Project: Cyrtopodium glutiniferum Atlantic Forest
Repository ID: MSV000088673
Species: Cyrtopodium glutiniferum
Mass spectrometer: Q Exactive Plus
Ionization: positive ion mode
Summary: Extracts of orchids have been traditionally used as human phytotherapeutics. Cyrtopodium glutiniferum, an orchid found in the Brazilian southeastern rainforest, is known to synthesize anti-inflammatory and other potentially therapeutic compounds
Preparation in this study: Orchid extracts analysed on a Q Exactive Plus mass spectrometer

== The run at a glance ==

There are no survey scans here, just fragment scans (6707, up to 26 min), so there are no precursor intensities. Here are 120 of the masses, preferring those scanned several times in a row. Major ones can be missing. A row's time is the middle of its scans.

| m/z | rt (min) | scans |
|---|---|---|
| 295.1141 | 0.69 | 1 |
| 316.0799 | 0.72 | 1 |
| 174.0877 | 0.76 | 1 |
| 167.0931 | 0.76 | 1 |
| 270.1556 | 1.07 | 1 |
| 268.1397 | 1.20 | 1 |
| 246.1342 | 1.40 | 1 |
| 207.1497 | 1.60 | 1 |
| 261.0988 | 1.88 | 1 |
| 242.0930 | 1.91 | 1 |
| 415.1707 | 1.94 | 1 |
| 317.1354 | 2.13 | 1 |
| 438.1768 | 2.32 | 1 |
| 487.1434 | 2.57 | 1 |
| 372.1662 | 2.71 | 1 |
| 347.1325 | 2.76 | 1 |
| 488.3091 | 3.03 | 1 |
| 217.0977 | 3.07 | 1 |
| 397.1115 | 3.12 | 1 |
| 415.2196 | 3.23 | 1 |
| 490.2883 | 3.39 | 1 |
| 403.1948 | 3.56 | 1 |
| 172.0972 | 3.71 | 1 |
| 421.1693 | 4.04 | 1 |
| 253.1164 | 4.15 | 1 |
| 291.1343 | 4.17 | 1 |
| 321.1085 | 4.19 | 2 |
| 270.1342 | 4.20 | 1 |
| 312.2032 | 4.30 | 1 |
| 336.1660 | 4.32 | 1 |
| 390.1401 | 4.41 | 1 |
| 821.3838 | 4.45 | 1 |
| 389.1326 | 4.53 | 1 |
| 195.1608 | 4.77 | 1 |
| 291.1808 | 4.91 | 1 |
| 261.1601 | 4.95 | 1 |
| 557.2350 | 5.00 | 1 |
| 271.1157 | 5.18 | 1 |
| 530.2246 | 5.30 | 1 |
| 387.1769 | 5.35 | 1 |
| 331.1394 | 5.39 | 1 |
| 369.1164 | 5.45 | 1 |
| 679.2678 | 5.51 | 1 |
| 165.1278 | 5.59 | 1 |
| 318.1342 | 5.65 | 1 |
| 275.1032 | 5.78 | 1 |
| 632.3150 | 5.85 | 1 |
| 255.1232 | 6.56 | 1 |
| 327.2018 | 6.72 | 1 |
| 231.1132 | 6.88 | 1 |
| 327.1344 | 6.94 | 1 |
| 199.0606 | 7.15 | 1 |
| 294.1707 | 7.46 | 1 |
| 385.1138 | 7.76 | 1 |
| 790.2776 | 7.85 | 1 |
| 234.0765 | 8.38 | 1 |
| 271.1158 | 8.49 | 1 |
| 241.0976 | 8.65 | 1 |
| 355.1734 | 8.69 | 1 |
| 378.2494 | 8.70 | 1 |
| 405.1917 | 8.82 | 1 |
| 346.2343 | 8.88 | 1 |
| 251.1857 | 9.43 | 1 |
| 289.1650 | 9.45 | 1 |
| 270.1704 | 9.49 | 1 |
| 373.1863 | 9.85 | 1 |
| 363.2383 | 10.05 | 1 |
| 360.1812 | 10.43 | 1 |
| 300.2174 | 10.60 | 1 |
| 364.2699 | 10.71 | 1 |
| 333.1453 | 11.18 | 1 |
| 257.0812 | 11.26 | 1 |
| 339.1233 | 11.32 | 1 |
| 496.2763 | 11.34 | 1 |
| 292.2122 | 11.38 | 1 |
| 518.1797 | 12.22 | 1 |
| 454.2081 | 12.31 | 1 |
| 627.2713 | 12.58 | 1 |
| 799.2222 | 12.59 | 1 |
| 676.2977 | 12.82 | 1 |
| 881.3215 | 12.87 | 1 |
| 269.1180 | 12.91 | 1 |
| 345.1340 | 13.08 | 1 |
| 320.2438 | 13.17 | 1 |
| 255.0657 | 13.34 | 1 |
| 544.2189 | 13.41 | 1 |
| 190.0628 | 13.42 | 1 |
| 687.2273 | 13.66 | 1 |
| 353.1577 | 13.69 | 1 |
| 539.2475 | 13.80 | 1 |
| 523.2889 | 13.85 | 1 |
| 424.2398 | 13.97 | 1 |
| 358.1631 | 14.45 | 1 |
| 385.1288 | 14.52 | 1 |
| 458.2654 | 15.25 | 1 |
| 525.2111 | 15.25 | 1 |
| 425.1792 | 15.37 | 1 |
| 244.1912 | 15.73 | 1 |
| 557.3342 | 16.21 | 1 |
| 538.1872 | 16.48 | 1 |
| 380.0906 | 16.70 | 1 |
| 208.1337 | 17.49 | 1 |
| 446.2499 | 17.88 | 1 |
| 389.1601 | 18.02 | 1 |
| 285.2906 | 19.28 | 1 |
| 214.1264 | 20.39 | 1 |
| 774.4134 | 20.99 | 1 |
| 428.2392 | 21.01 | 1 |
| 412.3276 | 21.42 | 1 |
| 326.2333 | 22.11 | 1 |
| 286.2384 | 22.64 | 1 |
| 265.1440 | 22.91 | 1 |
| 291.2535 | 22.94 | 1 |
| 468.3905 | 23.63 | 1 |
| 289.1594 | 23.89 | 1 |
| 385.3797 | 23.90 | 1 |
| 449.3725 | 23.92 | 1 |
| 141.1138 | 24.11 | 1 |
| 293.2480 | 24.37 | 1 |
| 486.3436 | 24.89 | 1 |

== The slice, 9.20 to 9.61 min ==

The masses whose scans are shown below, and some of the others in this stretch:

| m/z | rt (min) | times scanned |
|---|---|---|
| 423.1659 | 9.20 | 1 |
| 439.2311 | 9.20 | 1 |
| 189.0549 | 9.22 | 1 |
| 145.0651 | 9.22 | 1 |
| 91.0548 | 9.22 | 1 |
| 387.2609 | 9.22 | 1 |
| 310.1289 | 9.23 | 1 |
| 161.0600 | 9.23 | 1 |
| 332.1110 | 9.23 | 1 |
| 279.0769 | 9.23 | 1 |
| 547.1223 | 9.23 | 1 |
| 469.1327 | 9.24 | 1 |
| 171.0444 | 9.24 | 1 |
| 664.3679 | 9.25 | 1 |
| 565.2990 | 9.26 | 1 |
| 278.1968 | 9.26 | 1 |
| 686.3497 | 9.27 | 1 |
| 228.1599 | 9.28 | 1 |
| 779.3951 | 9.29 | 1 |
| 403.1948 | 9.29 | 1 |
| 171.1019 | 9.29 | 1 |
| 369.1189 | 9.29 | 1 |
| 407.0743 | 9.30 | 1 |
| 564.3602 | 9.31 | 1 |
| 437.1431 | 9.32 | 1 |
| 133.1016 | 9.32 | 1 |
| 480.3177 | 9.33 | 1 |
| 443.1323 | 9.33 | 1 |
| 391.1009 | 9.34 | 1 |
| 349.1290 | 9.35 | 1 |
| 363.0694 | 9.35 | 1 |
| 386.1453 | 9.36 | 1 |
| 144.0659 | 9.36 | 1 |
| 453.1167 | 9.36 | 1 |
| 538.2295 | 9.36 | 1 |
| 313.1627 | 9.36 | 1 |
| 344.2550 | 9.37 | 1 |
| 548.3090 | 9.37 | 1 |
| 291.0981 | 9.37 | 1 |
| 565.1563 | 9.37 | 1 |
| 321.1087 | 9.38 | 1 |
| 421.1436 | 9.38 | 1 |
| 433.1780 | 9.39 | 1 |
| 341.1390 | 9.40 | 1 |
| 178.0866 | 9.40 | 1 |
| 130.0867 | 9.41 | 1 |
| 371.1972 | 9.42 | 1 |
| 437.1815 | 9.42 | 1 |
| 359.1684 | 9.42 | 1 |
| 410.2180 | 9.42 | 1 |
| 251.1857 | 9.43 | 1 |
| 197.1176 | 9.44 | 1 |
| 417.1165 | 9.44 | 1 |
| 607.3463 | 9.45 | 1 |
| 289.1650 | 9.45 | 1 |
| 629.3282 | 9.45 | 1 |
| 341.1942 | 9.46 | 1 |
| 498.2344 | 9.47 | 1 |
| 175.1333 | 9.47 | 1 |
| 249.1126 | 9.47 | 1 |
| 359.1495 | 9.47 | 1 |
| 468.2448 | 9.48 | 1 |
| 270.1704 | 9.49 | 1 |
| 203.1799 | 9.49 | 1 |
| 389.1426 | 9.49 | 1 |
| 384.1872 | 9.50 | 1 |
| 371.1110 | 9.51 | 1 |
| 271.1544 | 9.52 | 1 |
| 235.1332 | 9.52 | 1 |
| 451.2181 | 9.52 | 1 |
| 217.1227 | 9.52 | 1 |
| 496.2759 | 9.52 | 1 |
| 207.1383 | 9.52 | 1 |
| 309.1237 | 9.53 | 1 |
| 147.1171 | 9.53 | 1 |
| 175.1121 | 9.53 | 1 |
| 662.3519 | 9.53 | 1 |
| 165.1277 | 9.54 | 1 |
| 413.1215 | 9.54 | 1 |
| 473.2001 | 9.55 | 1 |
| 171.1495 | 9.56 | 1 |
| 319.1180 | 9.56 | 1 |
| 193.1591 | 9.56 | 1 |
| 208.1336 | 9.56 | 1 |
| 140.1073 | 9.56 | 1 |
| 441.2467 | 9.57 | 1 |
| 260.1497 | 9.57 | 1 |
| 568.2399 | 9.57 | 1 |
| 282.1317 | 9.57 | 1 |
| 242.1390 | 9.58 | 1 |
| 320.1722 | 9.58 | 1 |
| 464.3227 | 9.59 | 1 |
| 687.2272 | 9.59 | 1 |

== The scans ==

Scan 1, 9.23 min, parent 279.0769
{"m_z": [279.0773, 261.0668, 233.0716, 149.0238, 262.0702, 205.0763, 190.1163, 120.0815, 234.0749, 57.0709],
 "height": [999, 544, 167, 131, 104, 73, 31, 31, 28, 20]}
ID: Ion C16H11N2O3+, likely [M+H]+ of C16H10N2O3; structure open. Confidence 0.92.

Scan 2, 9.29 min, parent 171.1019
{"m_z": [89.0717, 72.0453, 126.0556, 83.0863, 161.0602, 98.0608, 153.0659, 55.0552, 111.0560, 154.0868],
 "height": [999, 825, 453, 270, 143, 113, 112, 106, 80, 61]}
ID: Ion formula probably C9H15O3+. Another ion of the same compound would help confirm this. Much of the strong signal is not assigned to this ion.

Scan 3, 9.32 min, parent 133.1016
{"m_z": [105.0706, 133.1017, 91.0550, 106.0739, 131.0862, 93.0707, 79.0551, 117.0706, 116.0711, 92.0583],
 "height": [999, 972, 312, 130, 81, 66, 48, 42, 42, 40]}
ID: The ion is C10H13+. Confidence 1.00.

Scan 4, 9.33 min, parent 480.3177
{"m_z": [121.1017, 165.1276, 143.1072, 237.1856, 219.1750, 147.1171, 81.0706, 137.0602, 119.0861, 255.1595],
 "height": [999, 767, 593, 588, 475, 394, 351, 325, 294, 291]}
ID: The ion is C23H46NO9+. Confidence 0.96.

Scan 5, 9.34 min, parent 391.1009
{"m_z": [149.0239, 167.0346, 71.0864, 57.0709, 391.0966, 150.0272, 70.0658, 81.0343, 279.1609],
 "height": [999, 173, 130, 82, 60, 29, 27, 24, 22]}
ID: Ion C17H20NaO9+, likely [M+Na]+ of C17H20O9; structure open. Another ion of the same compound would help confirm this. Confidence 0.91.

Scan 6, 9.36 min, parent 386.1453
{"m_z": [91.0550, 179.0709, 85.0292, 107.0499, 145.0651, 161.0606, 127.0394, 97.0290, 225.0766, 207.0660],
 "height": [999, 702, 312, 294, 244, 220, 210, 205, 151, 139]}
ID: Comes out with scan 5, and together they fit one molecule, C17H20O9, as [M+Na]+ there and [M+NH4]+ here. So this ion is probably C17H24NO9+.

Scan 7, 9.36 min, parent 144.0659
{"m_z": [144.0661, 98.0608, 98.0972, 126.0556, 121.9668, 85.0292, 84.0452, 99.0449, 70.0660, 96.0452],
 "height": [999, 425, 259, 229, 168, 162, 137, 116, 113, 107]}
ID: The ion is C6H10NO3+. Confidence 1.00.

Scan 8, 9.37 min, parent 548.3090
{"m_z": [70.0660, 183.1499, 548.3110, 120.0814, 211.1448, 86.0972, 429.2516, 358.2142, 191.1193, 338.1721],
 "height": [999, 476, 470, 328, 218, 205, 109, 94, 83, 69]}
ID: Ion C27H42N5O7+, likely [M+H]+ of C27H41N5O7; structure open. Confidence 1.00. Likely class: Polypeptides.
Possible structures for C27H41N5O7 [M+H]+ (probability):
- CCC(C)C(NC(=O)C1CCCN1)C(=O)NC(Cc1ccccc1)C(=O)NC(C)C(=O)NC(C(=O)O)C(C)O (in silico) (0.19)
- something else (0.81)

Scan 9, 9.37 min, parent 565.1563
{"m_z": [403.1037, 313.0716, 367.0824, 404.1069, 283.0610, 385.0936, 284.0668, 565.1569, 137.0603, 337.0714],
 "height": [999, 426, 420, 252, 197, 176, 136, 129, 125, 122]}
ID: Ion C26H29O14+, likely [M+H]+ of C26H28O14; structure open. Confidence 1.00. Likely class: Flavonoids.

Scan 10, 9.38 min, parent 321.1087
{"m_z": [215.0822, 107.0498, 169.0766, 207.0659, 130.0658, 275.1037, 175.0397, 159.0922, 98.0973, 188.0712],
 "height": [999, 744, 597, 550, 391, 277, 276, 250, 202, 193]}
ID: Ion C15H17N2O6+, likely [M+H]+ of C15H16N2O6; structure open. Confidence 1.00. Likely class: Carboxylic acids and derivatives.
Possible structures for C15H16N2O6 [M+H]+ (probability):
- O=C(O)CC(NC(Cc1c[nH]c2ccccc12)C(=O)O)C(=O)O (0.14)
- O=C(O)CC(O)C(=O)NC(Cc1c[nH]c2ccccc12)C(=O)O (in silico) (0.08)
- something else (0.78)

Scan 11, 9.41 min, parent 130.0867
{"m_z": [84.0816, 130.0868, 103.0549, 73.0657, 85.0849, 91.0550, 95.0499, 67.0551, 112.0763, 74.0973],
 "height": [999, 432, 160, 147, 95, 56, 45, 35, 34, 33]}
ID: Ion C6H12NO2+, likely [M+H]+ of C6H11NO2; structure open. Confidence 0.91.

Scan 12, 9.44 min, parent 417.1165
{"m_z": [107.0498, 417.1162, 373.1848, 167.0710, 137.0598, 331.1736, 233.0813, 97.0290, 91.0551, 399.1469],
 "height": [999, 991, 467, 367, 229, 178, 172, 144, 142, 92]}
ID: The ion is C19H22NaO9+. Another ion of the same compound would help confirm this. Confidence 0.93.

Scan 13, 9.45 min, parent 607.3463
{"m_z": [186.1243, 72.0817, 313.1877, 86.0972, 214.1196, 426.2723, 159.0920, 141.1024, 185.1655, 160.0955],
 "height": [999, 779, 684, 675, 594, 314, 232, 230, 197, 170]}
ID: Ion C29H47N6O8+, likely [M+H]+ of C29H46N6O8; structure open. Confidence 0.99. Likely class: Carboxylic acids and derivatives.

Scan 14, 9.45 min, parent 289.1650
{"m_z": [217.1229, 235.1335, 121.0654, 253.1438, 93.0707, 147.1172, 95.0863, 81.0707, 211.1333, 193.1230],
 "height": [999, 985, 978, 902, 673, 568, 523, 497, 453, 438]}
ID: Ion C14H25O6+, likely [M+H]+ of C14H24O6; structure open. Confidence 0.99.
Possible structures for C14H24O6 [M+H]+ (probability):
- 3,10-dihydroxy-4,9-dimethyldodec-6-enedioic acid, CC(CC=CCC(C)C(O)CC(=O)O)C(O)CC(=O)O (0.27)
- something else (0.73)

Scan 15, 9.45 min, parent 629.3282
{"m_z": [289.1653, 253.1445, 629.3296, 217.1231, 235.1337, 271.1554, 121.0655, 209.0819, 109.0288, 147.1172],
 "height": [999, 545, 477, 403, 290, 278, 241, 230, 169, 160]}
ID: Elutes with scan 13, and together they fit one molecule, C29H46N6O8, as [M+H]+ there and [M+Na]+ here. The ion is then C29H46N6NaO8+.

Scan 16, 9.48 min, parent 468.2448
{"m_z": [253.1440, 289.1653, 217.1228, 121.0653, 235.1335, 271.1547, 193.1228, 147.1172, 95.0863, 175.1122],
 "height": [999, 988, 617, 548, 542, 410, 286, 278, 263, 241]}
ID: Ion C20H38NO11+, likely [M+NH4]+ of C20H34O11; structure open. Confidence 0.98.

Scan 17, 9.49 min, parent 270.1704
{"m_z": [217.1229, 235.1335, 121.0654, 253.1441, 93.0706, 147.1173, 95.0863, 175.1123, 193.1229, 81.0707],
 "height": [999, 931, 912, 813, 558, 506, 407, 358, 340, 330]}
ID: The ion is C14H24NO4+. Confidence 0.99.

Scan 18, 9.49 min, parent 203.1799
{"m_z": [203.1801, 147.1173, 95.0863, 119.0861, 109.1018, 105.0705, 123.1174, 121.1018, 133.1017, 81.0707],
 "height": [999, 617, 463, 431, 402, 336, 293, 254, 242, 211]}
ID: The ion is C15H23+. Confidence 1.00.

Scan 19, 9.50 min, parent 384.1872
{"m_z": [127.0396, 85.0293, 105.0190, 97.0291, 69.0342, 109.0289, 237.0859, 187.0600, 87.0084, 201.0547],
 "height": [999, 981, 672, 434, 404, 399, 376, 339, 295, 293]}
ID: The ion is C15H30NO10+. Confidence 1.00. Likely class: Organooxygen compounds.

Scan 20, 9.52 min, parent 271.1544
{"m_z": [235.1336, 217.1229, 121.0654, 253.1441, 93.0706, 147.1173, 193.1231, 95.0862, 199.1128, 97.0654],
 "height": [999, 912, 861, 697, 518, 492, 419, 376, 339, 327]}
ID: Comes out with scan 14, and together they fit one molecule, C14H24O6, as [M+H]+ there and [M+H-H2O]+ here. So this ion is probably C14H23O5+.

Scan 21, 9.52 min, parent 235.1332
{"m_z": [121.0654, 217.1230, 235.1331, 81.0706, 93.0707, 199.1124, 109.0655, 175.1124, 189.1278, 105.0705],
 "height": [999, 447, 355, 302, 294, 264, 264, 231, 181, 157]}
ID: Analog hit: Rupestonic acid | C=C(C(=O)O)C1CCC(C)C2CC(=O)C(C)=C2C1 | [M+H]+ | delta -14.0157 | -CH2. So [M+H]+ of C14H18O3. The scaffold is a hypothesis.

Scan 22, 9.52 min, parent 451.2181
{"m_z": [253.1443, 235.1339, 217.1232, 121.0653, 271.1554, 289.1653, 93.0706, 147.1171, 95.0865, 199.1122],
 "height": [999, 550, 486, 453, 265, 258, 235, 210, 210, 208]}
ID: Appears at about the same time as scan 16, and the two masses fit one molecule, C20H34O11, as [M+NH4]+ there and [M+H]+ here. That would make the ion C20H35O11+.
Possible structures for C20H34O11 [M+H]+ (probability):
- CC(CC=CCC(C)C(CC(=O)O)OC1OC(CO)C(O)C(O)C1O)C(O)CC(=O)O (0.24)
- something else (0.76)

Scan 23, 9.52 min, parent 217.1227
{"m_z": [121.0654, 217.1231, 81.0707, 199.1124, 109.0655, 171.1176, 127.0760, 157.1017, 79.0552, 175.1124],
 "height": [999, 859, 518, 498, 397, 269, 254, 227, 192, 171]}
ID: Appears at about the same time as scan 21, and together they fit one molecule, C14H18O3, as [M+H]+ there and [M+H-H2O]+ here. The ion is then C14H17O2+.

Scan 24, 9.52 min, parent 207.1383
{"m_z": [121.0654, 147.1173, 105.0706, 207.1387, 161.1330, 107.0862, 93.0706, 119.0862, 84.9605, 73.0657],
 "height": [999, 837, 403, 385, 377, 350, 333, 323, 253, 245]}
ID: The ion is C13H19O2+. Confidence 1.00.

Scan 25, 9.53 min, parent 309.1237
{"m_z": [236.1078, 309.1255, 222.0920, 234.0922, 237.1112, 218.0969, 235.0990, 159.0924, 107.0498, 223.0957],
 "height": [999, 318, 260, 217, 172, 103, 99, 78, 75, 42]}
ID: Level 2: 1-(4-hydroxyphenyl)-2,3,4,9-tetrahydro-1H-beta-carboline-3-carboxylic acid | C18H16N2O3 | [M+H]+ | c1cc(O)ccc1C1NC(C(=O)O)Cc2c1[nH]c1ccccc21. Belongs to Harmala alkaloids.

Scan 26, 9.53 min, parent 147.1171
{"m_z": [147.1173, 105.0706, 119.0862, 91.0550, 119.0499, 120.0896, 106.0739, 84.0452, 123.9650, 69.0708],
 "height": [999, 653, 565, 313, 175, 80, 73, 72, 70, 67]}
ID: The ion is C11H15+. Confidence 1.00.

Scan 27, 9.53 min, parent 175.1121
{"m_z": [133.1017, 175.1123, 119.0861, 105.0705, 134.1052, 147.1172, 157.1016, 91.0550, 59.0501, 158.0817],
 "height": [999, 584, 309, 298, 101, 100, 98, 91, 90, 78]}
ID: The ion is C12H15O+. Confidence 1.00.

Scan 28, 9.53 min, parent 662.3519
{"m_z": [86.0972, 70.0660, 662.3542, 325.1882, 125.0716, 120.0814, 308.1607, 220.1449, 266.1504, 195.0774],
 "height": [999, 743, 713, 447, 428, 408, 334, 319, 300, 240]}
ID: Ion C31H48N7O9+, likely [M+H]+ of C31H47N7O9; structure open. Confidence 0.99. Likely class: Carboxylic acids and derivatives.

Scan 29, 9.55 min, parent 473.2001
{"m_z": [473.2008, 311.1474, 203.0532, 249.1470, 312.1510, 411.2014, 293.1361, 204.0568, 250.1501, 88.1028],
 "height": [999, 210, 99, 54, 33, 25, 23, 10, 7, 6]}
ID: Elutes with scan 16, and together they fit one molecule, C20H34O11, as [M+NH4]+ there and [M+Na]+ here. So this ion is probably C20H34NaO11+.

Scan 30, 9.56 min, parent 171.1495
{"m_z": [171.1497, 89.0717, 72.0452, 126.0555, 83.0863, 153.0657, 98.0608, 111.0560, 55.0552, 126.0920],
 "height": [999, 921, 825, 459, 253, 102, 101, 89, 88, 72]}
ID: Ion C9H19N2O+, likely [M+H]+ of C9H18N2O; structure open. Confidence 0.95.
Possible structures for C9H18N2O [M+H]+ (probability):
- 3-Cyclohexyl-1,1-dimethylurea, CN(C)C(=O)NC1CCCCC1 (0.20)
- something else (0.80)

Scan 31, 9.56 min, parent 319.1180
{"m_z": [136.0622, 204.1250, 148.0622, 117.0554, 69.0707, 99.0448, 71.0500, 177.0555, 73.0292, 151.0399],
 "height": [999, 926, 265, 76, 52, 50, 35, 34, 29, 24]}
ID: The ion is C17H19O6+. A better scan would help confirm this. Much of the strong signal is not assigned to this ion.

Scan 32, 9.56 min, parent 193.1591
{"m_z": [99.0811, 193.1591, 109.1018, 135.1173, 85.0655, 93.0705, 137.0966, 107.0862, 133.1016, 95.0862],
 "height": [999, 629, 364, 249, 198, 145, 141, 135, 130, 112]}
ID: Ion C13H21O+, likely [M+H]+ of C13H20O; structure open. Confidence 0.75.
Possible structures for C13H20O [M+H]+ (probability):
- Ionone, CC(=O)C=CC1C(C)=CCCC1(C)C (0.07)
- pseudoionone, CC(=O)C=CC=C(C)CCC=C(C)C (0.07)
- Edulan II, CC1CC=C2C(C)(C)CC=CC2(C)O1 (0.03)
- something else (0.83)

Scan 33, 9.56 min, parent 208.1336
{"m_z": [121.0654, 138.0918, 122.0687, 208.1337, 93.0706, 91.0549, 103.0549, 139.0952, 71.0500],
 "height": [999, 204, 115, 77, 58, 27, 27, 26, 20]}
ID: The ion is C12H18NO2+. Confidence 1.00. Likely class: Phenols.

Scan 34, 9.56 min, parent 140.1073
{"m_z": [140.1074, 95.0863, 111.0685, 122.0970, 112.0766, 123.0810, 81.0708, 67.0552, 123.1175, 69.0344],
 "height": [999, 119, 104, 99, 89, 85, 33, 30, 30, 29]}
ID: The ion is C8H14NO+. Confidence 0.99.

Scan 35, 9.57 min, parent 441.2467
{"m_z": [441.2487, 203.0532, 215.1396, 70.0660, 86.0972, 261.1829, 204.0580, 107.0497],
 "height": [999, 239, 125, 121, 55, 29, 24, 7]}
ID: Losses from the precursor: C6H12O6 to 261.1829. Fragments with one fitting formula: 86.0972 C5H12N+, 70.0660 C4H8N+. Often a marker: 86.0972 (leucine or isoleucine immonium), 70.0660 (proline immonium); isomers are possible. Formula: undetermined. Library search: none.

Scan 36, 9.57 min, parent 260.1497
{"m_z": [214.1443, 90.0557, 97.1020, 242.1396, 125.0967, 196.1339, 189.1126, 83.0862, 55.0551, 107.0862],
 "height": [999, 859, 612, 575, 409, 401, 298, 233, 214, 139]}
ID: Ion C12H22NO5+, likely [M+H]+ of C12H21NO5; structure open. Confidence 0.99. Likely class: Carboxylic acids and derivatives.
Possible structures for C12H21NO5 [M+H]+ (probability):
- CC(NC(=O)CCCCCCCC(=O)O)C(=O)O (in silico) (0.20)
- something else (0.80)

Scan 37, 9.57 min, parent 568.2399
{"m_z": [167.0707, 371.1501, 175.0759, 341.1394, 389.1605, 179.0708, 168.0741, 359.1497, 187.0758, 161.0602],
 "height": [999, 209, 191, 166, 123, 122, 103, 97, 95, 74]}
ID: [M+NH4]+ of C27H34O12; a weak lead is Scorzonoside, COc1cc(C2Oc3c(OC)cc(C=CCO)cc3C2CO)cc(OC)c1OC1OC(CO)C(O)C(O)C1O or something close to it. Confidence 0.52.
Possible structures for C27H34O12 [M+NH4]+ (probability):
- Scorzonoside, COc1cc(C2Oc3c(OC)cc(C=CCO)cc3C2CO)cc(OC)c1OC1OC(CO)C(O)C(O)C1O (0.13)
- COc1cc(C2Oc3c(OC)cc(C=CCO)cc3C2COC2OC(CO)C(O)C(O)C2O)cc(OC)c1O (0.04)
- something else (0.83)

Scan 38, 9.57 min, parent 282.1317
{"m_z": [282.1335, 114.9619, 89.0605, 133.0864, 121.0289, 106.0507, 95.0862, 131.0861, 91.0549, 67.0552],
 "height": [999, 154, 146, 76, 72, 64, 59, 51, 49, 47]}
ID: Ion C12H21NNaO5+, likely [M+Na]+ of C12H21NO5; structure open. Another ion of the same compound would help confirm this. Confidence 0.93.

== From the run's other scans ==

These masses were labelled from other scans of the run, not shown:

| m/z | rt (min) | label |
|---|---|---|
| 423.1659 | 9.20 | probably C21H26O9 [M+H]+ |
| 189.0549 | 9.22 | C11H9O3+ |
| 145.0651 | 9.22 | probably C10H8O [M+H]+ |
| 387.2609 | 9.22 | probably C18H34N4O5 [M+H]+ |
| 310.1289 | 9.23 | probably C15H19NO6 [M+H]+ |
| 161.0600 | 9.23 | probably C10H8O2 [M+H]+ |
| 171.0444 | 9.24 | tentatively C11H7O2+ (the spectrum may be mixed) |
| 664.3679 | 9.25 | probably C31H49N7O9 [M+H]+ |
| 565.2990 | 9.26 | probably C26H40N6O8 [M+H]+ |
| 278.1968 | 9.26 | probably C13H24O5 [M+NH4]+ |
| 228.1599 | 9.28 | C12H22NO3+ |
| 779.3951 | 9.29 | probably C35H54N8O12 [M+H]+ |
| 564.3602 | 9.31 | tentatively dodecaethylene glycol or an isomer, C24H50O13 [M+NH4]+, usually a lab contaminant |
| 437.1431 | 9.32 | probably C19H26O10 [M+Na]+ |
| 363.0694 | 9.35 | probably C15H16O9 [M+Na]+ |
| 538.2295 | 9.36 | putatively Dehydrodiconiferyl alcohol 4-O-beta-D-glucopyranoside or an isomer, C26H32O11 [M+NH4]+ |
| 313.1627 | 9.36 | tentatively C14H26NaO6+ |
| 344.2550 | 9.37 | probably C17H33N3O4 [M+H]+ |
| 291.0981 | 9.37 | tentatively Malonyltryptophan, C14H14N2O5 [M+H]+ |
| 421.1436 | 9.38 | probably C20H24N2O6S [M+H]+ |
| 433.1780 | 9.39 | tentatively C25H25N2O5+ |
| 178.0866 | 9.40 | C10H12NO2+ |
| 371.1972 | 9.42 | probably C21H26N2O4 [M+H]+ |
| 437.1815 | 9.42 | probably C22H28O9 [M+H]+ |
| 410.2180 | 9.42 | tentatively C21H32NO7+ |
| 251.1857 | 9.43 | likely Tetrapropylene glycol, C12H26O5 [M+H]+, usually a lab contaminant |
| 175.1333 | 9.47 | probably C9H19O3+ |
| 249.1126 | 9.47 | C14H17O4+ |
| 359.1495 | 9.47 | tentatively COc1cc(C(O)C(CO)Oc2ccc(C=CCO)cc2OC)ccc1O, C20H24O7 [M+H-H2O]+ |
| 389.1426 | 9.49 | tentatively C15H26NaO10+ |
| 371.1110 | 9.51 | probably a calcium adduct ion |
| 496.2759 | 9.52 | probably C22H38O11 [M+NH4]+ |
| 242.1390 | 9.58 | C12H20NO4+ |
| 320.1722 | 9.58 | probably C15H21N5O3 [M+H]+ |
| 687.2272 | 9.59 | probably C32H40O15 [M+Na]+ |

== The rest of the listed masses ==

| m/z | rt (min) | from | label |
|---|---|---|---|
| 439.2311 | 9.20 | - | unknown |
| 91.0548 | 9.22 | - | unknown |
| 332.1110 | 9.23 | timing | probably [M+Na]+ of the molecule that gives 310.1289 (C15H19NO6) |
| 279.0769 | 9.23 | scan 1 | probably C16H10N2O3 [M+H]+ |
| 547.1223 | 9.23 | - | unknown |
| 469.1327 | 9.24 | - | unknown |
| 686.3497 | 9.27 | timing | probably [M+Na]+ of the molecule that gives 664.3679 (C31H49N7O9) |
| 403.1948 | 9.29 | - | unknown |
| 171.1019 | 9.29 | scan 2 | tentatively C9H15O3+ (the spectrum may be mixed) |
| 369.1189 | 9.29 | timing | probably [M+H]+ of the molecule that gives 386.1453 (C17H20O9) |
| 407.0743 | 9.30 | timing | probably [M+K]+ of the molecule that gives 386.1453 (C17H20O9) |
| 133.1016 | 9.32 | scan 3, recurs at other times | C10H13+ (perhaps background, or a peak's tail) |
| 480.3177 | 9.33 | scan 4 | C23H46NO9+ |
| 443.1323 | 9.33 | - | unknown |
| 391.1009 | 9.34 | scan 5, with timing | probably [M+Na]+ of the molecule that gives 386.1453 (C17H20O9) |
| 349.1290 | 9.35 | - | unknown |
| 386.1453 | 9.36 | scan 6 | probably C17H20O9 [M+NH4]+ |
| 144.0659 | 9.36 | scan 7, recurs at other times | C6H10NO3+ (perhaps background, or a peak's tail) |
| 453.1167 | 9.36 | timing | probably [M+K]+ of the molecule that gives 437.1431 (C19H26O10) |
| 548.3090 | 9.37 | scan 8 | probably C27H41N5O7 [M+H]+ |
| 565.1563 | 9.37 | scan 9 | probably C26H28O14 [M+H]+ |
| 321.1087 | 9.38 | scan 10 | probably C15H16N2O6 [M+H]+ |
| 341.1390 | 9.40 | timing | probably [M+H-2H2O]+ of the molecule that gives 359.1495 (tentatively COc1cc(C(O)C(CO)Oc2ccc(C=CCO)cc2OC)ccc1O) |
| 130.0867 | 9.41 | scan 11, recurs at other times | probably C6H11NO2 [M+H]+ (perhaps background, or a peak's tail) |
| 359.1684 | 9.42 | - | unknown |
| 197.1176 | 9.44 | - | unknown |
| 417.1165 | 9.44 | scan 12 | probably C19H22NaO9+ |
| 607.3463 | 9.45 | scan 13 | probably C29H46N6O8 [M+H]+ |
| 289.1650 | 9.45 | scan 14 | probably C14H24O6 [M+H]+ |
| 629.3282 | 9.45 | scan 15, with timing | probably [M+Na]+ of the molecule that gives 607.3463 (C29H46N6O8) |
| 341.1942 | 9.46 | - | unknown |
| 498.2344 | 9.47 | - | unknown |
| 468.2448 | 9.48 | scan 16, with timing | probably [M+NH4]+ of the molecule that gives 451.2181 (C20H34O11) |
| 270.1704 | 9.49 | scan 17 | C14H24NO4+ |
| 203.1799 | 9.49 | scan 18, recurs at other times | C15H23+ (perhaps background, or a peak's tail) |
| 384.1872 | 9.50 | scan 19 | C15H30NO10+ |
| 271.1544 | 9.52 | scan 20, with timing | probably [M+H-H2O]+ of the molecule that gives 289.1650 (C14H24O6) |
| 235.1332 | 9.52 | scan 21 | probably C14H18O3 [M+H]+ |
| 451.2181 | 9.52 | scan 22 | probably C20H34O11 [M+H]+ |
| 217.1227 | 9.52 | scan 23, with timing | probably [M+H-H2O]+ of the molecule that gives 235.1332 (C14H18O3) |
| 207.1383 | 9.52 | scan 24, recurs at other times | C13H19O2+ (perhaps background, or a peak's tail) |
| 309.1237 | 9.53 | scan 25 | putatively 1-(4-hydroxyphenyl)-2,3,4,9-tetrahydro-1H-beta-carboline-3-carboxylic acid, C18H16N2O3 [M+H]+ |
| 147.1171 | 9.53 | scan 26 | C11H15+ |
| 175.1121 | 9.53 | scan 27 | C12H15O+ |
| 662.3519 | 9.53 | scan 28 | probably C31H47N7O9 [M+H]+ |
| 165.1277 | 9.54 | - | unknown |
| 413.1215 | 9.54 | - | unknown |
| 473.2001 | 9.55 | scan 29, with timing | probably [M+Na]+ of the molecule that gives 451.2181 (C20H34O11) |
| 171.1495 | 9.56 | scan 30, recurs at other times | probably C9H18N2O [M+H]+ (perhaps background, or a peak's tail) |
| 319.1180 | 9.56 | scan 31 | probably C17H19O6+ (the spectrum may be mixed) |
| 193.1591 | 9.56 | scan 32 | probably C13H20O [M+H]+ |
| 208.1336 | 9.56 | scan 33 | C12H18NO2+ |
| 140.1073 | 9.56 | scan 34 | C8H14NO+ |
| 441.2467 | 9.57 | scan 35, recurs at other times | unknown (perhaps background, or a peak's tail) |
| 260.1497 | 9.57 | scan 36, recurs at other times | probably C12H21NO5 [M+H]+ (perhaps background, or a peak's tail) |
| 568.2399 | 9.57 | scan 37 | tentatively Scorzonoside or an isomer, C27H34O12 [M+NH4]+ |
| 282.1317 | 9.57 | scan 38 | probably C12H21NO5 [M+Na]+ |
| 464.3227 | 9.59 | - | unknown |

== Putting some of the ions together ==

- At 9.23 min, 2 masses probably come from one molecule, C15H19NO6: 310.1289 [M+H]+ and 332.1110 [M+Na]+.
- At 9.25 min, 2 masses probably come from one molecule, C31H49N7O9: 664.3679 [M+H]+ and 686.3497 [M+Na]+.
- At 9.32 min, 2 masses probably come from one molecule, C19H26O10: 437.1431 [M+Na]+ and 453.1167 [M+K]+.
- At 9.36 min, 4 masses probably come from one molecule, C17H20O9: 386.1453 [M+NH4]+, 369.1189 [M+H]+, 391.1009 [M+Na]+ and 407.0743 [M+K]+.
- At 9.45 min, 2 masses probably come from one molecule, C29H46N6O8: 607.3463 [M+H]+ and 629.3282 [M+Na]+.
- At 9.45 min, 2 masses probably come from one molecule, C14H24O6: 289.1650 [M+H]+ and 271.1544 [M+H-H2O]+.
- At 9.47 min, 2 masses probably come from one molecule, tentatively COc1cc(C(O)C(CO)Oc2ccc(C=CCO)cc2OC)ccc1O (C20H24O7): 359.1495 [M+H-H2O]+ and 341.1390 [M+H-2H2O]+.
- At 9.52 min, 2 masses probably come from one molecule, C14H18O3: 235.1332 [M+H]+ and 217.1227 [M+H-H2O]+.
- At 9.52 min, 3 masses probably come from one molecule, C20H34O11: 451.2181 [M+H]+, 473.2001 [M+Na]+ and 468.2448 [M+NH4]+.